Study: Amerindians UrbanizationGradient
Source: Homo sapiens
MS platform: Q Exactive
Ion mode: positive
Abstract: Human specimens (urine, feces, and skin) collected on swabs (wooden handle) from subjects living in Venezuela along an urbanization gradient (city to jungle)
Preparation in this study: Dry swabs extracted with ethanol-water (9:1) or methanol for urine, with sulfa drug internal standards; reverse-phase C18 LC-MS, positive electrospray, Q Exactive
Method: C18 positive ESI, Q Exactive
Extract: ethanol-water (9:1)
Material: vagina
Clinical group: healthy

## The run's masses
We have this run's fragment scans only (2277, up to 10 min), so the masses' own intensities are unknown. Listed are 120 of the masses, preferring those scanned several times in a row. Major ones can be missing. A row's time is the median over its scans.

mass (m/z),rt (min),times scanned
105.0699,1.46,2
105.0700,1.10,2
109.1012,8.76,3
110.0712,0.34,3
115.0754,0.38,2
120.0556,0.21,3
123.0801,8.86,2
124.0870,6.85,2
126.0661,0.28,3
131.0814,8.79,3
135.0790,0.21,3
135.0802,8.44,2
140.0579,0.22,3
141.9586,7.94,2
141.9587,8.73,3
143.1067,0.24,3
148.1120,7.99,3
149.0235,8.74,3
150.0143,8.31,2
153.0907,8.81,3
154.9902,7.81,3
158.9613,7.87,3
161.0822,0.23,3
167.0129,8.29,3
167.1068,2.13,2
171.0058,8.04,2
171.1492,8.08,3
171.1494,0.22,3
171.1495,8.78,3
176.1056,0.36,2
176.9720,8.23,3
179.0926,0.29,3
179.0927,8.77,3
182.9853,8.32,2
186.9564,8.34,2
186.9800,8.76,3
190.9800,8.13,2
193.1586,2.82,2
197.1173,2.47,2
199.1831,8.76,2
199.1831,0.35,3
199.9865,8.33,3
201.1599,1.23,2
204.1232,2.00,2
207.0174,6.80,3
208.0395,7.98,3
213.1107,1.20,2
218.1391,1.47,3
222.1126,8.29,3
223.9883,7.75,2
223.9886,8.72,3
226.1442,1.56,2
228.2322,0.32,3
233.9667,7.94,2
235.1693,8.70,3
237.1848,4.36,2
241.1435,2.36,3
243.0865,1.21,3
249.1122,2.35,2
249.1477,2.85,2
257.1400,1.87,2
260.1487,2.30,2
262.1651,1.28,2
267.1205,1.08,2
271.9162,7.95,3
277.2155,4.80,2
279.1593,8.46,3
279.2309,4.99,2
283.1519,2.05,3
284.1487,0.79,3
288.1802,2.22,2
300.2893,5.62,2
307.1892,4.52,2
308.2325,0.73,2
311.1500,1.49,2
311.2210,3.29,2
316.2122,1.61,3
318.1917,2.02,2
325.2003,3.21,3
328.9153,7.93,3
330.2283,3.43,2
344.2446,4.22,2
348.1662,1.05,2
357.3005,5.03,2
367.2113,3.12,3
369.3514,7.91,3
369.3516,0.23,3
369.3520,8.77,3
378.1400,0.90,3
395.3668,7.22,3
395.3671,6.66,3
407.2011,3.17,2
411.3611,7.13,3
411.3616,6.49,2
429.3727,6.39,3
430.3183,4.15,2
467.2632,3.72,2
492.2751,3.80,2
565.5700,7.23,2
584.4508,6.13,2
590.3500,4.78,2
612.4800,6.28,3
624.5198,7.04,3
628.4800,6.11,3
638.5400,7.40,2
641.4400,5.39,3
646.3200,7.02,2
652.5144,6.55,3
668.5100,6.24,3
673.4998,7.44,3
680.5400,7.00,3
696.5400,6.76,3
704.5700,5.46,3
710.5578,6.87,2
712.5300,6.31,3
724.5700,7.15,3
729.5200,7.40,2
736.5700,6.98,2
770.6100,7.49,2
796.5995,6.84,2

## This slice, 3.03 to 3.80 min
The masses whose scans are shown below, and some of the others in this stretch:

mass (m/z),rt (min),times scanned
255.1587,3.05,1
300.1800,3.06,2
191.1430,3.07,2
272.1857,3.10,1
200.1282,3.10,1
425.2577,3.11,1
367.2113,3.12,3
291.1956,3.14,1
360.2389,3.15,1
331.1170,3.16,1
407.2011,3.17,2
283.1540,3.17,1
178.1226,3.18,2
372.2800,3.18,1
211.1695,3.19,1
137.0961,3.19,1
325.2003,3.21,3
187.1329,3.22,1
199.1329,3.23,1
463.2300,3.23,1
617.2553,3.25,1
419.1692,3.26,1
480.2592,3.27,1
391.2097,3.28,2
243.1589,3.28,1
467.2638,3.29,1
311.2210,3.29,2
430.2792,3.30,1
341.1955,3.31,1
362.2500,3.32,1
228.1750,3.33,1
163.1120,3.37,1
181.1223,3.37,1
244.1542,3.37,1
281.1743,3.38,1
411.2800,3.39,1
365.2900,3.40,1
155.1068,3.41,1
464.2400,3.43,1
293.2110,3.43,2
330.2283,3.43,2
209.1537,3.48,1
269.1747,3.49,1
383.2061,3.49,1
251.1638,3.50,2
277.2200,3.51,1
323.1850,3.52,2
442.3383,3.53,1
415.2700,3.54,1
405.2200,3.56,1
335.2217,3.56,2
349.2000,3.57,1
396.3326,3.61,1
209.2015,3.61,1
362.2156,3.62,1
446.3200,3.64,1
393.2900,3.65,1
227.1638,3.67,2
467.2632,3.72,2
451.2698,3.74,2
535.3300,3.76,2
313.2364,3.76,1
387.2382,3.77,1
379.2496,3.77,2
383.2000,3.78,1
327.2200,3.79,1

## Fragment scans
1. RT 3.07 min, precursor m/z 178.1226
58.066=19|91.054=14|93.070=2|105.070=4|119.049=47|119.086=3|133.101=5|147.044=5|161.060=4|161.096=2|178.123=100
The ion is C11H16NO+.
Possible structures for C11H16NO [M]+ (probability): 0.16 (2-formylphenyl)methyl-trimethylazanium, C[N+](C)(C)Cc1ccccc1C=O; 0.09 trimethyl(phenacyl)azanium, C[N+](C)(C)CC(=O)c1ccccc1; 0.06 (3-formylphenyl)methyl-trimethylazanium, C[N+](C)(C)Cc1cccc(C=O)c1; 0.69 something else
Fragment ions: 58.066 C3H8N+; 91.054 C7H7+; 93.070 C7H9+; 105.070 C8H9+; 119.049 C8H7O+; 119.086 C9H11+; 161.096 C11H13O+; 178.123 C11H16NO+ precursor

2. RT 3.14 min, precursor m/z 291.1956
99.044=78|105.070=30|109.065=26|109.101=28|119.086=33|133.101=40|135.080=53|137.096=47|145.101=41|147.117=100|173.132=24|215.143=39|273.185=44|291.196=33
The ion is C18H27O3+.
Fragment ions: 99.044 C5H7O2+; 105.070 C8H9+; 109.065 C7H9O+; 109.101 C8H13+; 119.086 C9H11+; 135.080 C9H11O+; 137.096 C9H13O+; 145.101 C11H13+; 147.117 C11H15+; 173.132 C13H17+; 215.143 C15H19O+; 273.185 C18H25O2+; 291.196 C18H27O3+ precursor

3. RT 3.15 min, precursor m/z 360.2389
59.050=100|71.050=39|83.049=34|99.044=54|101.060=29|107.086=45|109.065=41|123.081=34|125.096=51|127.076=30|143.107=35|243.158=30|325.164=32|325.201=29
Ion C18H34NO6+, likely [M+NH4]+ of C18H30O6; structure open.
Fragment ions: 59.050 C3H7O+; 71.050 C4H7O+; 83.049 C5H7O+; 99.044 C5H7O2+; 101.060 C5H9O2+; 107.086 C8H11+; 109.065 C7H9O+; 127.076 C7H11O2+; 143.107 C8H15O2+; 243.158 C13H23O4+; 325.201 C18H29O5+

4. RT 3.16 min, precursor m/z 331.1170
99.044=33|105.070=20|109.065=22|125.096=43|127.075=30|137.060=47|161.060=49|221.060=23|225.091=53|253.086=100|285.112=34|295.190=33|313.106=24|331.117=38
Ion C18H19O6+, likely [M+H]+ of C18H18O6; structure open.
Possible structures for C18H18O6 [M+H]+ (probability): 0.37 Ficusal, COc1cc(C2Oc3c(OC)cc(C=O)cc3C2CO)ccc1O; 0.04 COc1cc(O)cc(C2Oc3c(OC)cc(C=O)cc3C2CO)c1; 0.03 3,4-bis(4-hydroxy-3-methoxyphenyl)oxolan-2-one, COc1cc(C2COC(=O)C2c2ccc(O)c(OC)c2)ccc1O; 0.56 something else
Fragment ions: 99.044 C5H7O2+; 105.070 C8H9+; 109.065 C7H9O+; 127.075 C7H11O2+; 137.060 C8H9O2+; 161.060 C10H9O2+; 221.060 C15H9O2+; 225.091 C15H13O2+; 253.086 C16H13O3+; 285.112 C17H17O4+; 313.106 C18H17O5+; 331.117 C18H19O6+ precursor

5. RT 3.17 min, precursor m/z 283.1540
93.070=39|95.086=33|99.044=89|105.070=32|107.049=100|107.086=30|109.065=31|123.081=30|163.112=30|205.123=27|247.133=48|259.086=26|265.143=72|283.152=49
The ion is C15H23O5+.
Fragment ions: 93.070 C7H9+; 95.086 C7H11+; 99.044 C5H7O2+; 105.070 C8H9+; 107.049 C7H7O+; 107.086 C8H11+; 109.065 C7H9O+; 163.112 C11H15O+; 205.123 C13H17O2+; 247.133 C15H19O3+; 265.143 C15H21O4+; 283.152 C15H23O5+ precursor

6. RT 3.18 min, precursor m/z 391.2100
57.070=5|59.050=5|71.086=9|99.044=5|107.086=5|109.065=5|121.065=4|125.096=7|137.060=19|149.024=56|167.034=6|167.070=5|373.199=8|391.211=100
Ion formula probably C20H32NaO6+.
Fragment ions: 57.070 C4H9+; 59.050 C3H7O+; 71.086 C5H11+; 99.044 C5H7O2+; 107.086 C8H11+; 109.065 C7H9O+; 121.065 C8H9O+; 137.060 C8H9O2+; 149.024 C8H5O3+; 167.034 C8H7O4+; 167.070 C9H11O3+; 373.199 C20H30NaO5+; 391.211 C20H32NaO6+ precursor

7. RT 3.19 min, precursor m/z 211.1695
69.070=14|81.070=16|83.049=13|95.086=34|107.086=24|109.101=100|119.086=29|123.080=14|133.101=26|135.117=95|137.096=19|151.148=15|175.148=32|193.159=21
The ion is C13H23O2+.
Fragment ions: 69.070 C5H9+; 81.070 C6H9+; 83.049 C5H7O+; 95.086 C7H11+; 107.086 C8H11+; 109.101 C8H13+; 135.117 C10H15+; 137.096 C9H13O+; 151.148 C11H19+; 175.148 C13H19+; 193.159 C13H21O+

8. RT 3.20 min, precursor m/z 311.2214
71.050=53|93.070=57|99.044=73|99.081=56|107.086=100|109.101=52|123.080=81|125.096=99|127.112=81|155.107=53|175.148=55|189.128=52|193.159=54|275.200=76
The ion is C18H31O4+.
Fragment ions: 71.050 C4H7O+; 93.070 C7H9+; 99.044 C5H7O2+; 99.081 C6H11O+; 107.086 C8H11+; 109.101 C8H13+; 127.112 C8H15O+; 155.107 C9H15O2+; 175.148 C13H19+; 193.159 C13H21O+; 275.200 C18H27O2+

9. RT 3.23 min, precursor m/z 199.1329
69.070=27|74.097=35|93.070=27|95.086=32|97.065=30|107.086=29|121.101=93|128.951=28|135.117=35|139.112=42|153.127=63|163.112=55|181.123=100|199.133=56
Ion C11H19O3+, likely [M+H]+ of C11H18O3; structure open.
Fragment ions: 69.070 C5H9+; 93.070 C7H9+; 95.086 C7H11+; 97.065 C6H9O+; 107.086 C8H11+; 135.117 C10H15+; 139.112 C9H15O+; 153.127 C10H17O+; 163.112 C11H15O+; 181.123 C11H17O2+; 199.133 C11H19O3+ precursor

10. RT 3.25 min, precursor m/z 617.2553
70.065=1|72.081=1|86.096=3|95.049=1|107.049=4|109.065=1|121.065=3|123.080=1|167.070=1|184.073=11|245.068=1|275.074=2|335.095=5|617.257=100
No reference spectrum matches. No formula scored well. Small ions: 86.096 C5H12N+, 72.081 C4H10N+, 70.065 C4H8N+.

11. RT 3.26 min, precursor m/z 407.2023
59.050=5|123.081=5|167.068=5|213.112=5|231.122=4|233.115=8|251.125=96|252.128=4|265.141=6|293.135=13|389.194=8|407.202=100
Ion formula probably C20H32NaO7+. This scan alone may not settle the call.
Fragment ions: 59.050 C3H7O+; 167.068 C7H12NaO3+; 213.112 C11H17O4+; 231.122 C11H19O5+; 233.115 C12H18NaO3+; 251.125 C12H20NaO4+; 265.141 C13H22NaO4+; 293.135 C14H22NaO5+; 389.194 C20H30NaO6+; 407.202 C20H32NaO7+ precursor

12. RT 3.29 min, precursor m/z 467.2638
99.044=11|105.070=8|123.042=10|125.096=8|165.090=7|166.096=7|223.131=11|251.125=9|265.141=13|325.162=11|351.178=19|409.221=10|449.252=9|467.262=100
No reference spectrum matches. No formula scored well. Mass differences fit H2O to 449.252. Small ions: 105.070 C8H9+.

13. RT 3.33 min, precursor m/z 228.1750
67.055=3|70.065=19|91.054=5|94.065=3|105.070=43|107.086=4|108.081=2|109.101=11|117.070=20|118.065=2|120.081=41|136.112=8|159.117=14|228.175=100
Ion C16H22N+, likely [M+H]+ of C16H21N; structure open.
Fragment ions: 67.055 C5H7+; 70.065 C4H8N+; 91.054 C7H7+; 94.065 C6H8N+; 105.070 C8H9+; 107.086 C8H11+; 108.081 C7H10N+; 109.101 C8H13+; 117.070 C9H9+; 118.065 C8H8N+; 120.081 C8H10N+; 136.112 C9H14N+; 159.117 C12H15+; 228.175 C16H22N+ precursor

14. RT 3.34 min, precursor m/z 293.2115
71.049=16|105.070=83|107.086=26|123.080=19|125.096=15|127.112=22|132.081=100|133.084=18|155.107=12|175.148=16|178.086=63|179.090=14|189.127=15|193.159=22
Ion C18H29O3+, likely [M+H]+ of C18H28O3; structure open.
Fragment ions: 71.049 C4H7O+; 105.070 C8H9+; 107.086 C8H11+; 127.112 C8H15O+; 155.107 C9H15O2+; 175.148 C13H19+; 189.127 C13H17O+; 193.159 C13H21O+

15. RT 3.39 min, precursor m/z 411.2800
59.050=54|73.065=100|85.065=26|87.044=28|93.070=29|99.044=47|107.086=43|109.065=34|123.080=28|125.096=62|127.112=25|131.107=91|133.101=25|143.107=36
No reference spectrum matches. No formula scored well. Small ions: 107.086 C8H11+, 93.070 C7H9+, 87.044 C4H7O2+, 73.065 C4H9O+, 59.050 C3H7O+.

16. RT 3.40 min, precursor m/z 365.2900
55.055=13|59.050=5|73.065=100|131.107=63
Ion C19H41O6+, likely [M+H]+ of C19H40O6; structure open. Likely class: Organooxygen compounds.
Possible structures for C19H40O6 [M+H]+ (probability): 0.11 OCCCCOCCCCOCCCCOCCCCOCCCO (in silico); 0.08 COC(C)COC(C)COCCCCCCOCC(C)OCC(C)O; 0.81 something else
Fragment ions: 55.055 C4H7+; 59.050 C3H7O+; 73.065 C4H9O+; 131.107 C7H15O2+

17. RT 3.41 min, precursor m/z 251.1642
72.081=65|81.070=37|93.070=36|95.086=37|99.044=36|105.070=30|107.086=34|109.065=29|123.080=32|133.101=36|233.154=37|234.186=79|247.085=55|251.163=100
Ion C15H23O3+, likely [M+H]+ of C15H22O3; structure open.
Fragment ions: 81.070 C6H9+; 93.070 C7H9+; 95.086 C7H11+; 99.044 C5H7O2+; 105.070 C8H9+; 107.086 C8H11+; 109.065 C7H9O+; 233.154 C15H21O2+; 251.163 C15H23O3+ precursor

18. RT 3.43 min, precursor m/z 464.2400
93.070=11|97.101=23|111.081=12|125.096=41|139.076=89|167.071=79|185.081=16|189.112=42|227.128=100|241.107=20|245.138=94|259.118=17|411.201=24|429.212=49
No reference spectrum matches. Formula candidates: C21H39NO8P+ 0.53. Under C21H39NO8P+: fragment formulas: 245.138 C12H21O5+, 241.107 C12H17O5+, 227.128 C12H19O4+, 189.112 C9H17O4+, 185.081 C9H13O4+, 167.071 C9H11O3+, 139.076 C8H11O2+, 111.081 C7H11O+, 97.101 C7H13+, 93.070 C7H9+.

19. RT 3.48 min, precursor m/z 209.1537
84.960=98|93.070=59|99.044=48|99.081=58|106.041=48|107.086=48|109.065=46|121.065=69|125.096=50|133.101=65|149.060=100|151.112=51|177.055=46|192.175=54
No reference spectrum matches. No formula scored well. Small ions: 151.112 C10H15O+, 109.065 C7H9O+, 107.086 C8H11+, 93.070 C7H9+.

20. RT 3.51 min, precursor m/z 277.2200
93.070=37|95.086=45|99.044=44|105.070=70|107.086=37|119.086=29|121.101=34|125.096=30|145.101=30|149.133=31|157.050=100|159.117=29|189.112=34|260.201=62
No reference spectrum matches. No formula scored well.

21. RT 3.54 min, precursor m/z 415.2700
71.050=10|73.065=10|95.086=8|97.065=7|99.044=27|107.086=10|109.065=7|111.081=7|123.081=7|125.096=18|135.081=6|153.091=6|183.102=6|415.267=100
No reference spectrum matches. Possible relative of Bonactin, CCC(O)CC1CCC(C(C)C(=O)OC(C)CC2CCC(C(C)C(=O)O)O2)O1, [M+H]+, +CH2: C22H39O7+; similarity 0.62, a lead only. Formula candidates: C22H39O7+ 0.50. Top candidate: [M+H]+ of C22H38O7. Under C22H39O7+: assigned ions: 183.102 C10H15O3+, 153.091 C9H13O2+, 135.081 C9H11O+, 111.081 C7H11O+, 109.065 C7H9O+, 107.086 C8H11+, 99.044 C5H7O2+, 97.065 C6H9O+, 95.086 C7H11+, 73.065 C4H9O+, 71.050 C4H7O+.

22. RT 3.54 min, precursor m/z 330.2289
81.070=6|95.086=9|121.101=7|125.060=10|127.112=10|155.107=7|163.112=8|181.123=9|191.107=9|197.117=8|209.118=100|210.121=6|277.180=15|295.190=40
Ion C17H32NO5+, likely [M+NH4]+ of C17H28O5; structure open. Much of the strong signal is not assigned to this ion.

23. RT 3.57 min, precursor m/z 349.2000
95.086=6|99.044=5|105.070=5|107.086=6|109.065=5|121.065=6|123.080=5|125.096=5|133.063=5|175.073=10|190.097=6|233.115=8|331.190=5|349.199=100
Ion formula probably C18H30NaO5+.
Fragment ions: 95.086 C7H11+; 99.044 C5H7O2+; 105.070 C8H9+; 107.086 C8H11+; 109.065 C7H9O+; 121.065 C8H9O+; 133.063 C7H10NaO+; 175.073 C9H12NaO2+; 233.115 C12H18NaO3+; 331.190 C18H28NaO4+; 349.199 C18H30NaO5+ precursor

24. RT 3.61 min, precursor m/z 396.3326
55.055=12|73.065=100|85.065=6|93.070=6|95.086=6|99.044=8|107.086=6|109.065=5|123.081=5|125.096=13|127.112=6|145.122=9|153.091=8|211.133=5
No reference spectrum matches. No formula scored well. Small ions: 109.065 C7H9O+, 107.086 C8H11+, 99.044 C5H7O2+, 95.086 C7H11+, 93.070 C7H9+, 85.065 C5H9O+, 73.065 C4H9O+, 55.055 C4H7+.

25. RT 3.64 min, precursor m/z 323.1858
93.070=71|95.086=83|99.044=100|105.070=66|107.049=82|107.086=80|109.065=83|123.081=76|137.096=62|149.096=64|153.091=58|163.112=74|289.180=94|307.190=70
The ion is C18H27O5+. This scan alone may not settle the call.
Fragment ions: 93.070 C7H9+; 95.086 C7H11+; 99.044 C5H7O2+; 105.070 C8H9+; 107.049 C7H7O+; 107.086 C8H11+; 109.065 C7H9O+; 137.096 C9H13O+; 149.096 C10H13O+; 153.091 C9H13O2+; 163.112 C11H15O+

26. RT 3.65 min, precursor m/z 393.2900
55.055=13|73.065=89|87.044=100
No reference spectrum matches. No formula scored well. Small ions: 87.044 C4H7O2+, 73.065 C4H9O+, 55.055 C4H7+.

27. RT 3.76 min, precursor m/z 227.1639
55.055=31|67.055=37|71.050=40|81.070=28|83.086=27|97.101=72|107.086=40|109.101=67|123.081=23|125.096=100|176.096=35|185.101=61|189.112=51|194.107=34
Ion C13H23O3+, likely [M+H]+ of C13H22O3; structure open.
Fragment ions: 55.055 C4H7+; 67.055 C5H7+; 71.050 C4H7O+; 81.070 C6H9+; 83.086 C6H11+; 97.101 C7H13+; 107.086 C8H11+; 109.101 C8H13+

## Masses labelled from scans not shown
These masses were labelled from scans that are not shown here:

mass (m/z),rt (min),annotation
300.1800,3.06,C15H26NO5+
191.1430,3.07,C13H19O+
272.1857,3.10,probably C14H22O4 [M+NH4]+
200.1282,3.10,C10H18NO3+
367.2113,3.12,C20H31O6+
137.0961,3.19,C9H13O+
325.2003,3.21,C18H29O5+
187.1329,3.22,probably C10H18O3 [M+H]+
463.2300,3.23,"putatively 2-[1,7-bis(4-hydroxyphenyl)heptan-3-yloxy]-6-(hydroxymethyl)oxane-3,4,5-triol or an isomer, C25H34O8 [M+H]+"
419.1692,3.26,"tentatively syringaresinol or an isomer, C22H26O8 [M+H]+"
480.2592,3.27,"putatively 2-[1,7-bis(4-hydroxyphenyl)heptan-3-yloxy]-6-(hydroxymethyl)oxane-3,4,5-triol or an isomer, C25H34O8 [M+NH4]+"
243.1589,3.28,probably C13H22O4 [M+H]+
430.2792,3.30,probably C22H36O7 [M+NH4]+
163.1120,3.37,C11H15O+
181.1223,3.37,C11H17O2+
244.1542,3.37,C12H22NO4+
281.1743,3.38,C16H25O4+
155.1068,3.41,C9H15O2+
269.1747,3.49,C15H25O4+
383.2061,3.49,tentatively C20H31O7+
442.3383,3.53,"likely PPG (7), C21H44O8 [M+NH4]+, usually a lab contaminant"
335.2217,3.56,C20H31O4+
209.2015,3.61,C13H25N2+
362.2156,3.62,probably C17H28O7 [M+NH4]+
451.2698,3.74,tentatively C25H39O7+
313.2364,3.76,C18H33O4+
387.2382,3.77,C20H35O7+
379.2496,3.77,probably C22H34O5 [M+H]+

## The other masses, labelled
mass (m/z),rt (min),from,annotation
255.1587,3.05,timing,probably [M+H]+ of the molecule that gives 272.1857 (C14H22O4)
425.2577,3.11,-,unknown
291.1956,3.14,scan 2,C18H27O3+
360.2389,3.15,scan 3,probably C18H30O6 [M+NH4]+
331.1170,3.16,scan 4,probably C18H18O6 [M+H]+
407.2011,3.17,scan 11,tentatively C20H32NaO7+
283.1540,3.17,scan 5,C15H23O5+
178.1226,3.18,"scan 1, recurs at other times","C11H16NO+ (perhaps background, or a peak's tail)"
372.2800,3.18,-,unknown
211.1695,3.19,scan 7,C13H23O2+
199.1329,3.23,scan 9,probably C11H18O3 [M+H]+
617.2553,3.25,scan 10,unknown
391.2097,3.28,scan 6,tentatively C20H32NaO6+
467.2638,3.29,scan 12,unknown
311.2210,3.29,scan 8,C18H31O4+
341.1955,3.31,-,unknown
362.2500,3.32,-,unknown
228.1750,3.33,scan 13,probably C16H21N [M+H]+
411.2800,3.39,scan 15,unknown
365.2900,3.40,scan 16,probably C19H40O6 [M+H]+
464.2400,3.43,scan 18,unknown
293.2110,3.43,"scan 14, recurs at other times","probably C18H28O3 [M+H]+ (perhaps background, or a peak's tail)"
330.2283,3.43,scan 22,probably C17H28O5 [M+NH4]+ (the spectrum may be mixed)
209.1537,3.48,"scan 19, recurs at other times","unknown (perhaps background, or a peak's tail)"
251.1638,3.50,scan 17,probably C15H22O3 [M+H]+
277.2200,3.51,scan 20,unknown
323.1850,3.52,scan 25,probably C18H27O5+
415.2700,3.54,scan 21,unknown
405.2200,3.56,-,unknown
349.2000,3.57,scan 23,tentatively C18H30NaO5+
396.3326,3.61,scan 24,unknown
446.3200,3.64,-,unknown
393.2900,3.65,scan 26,unknown
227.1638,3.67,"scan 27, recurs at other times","probably C13H22O3 [M+H]+ (perhaps background, or a peak's tail)"
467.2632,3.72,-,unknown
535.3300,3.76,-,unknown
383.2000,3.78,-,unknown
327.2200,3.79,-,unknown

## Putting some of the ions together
- At 3.10 min, 2 masses probably come from one molecule, C14H22O4: 272.1857 [M+NH4]+ and 255.1587 [M+H]+.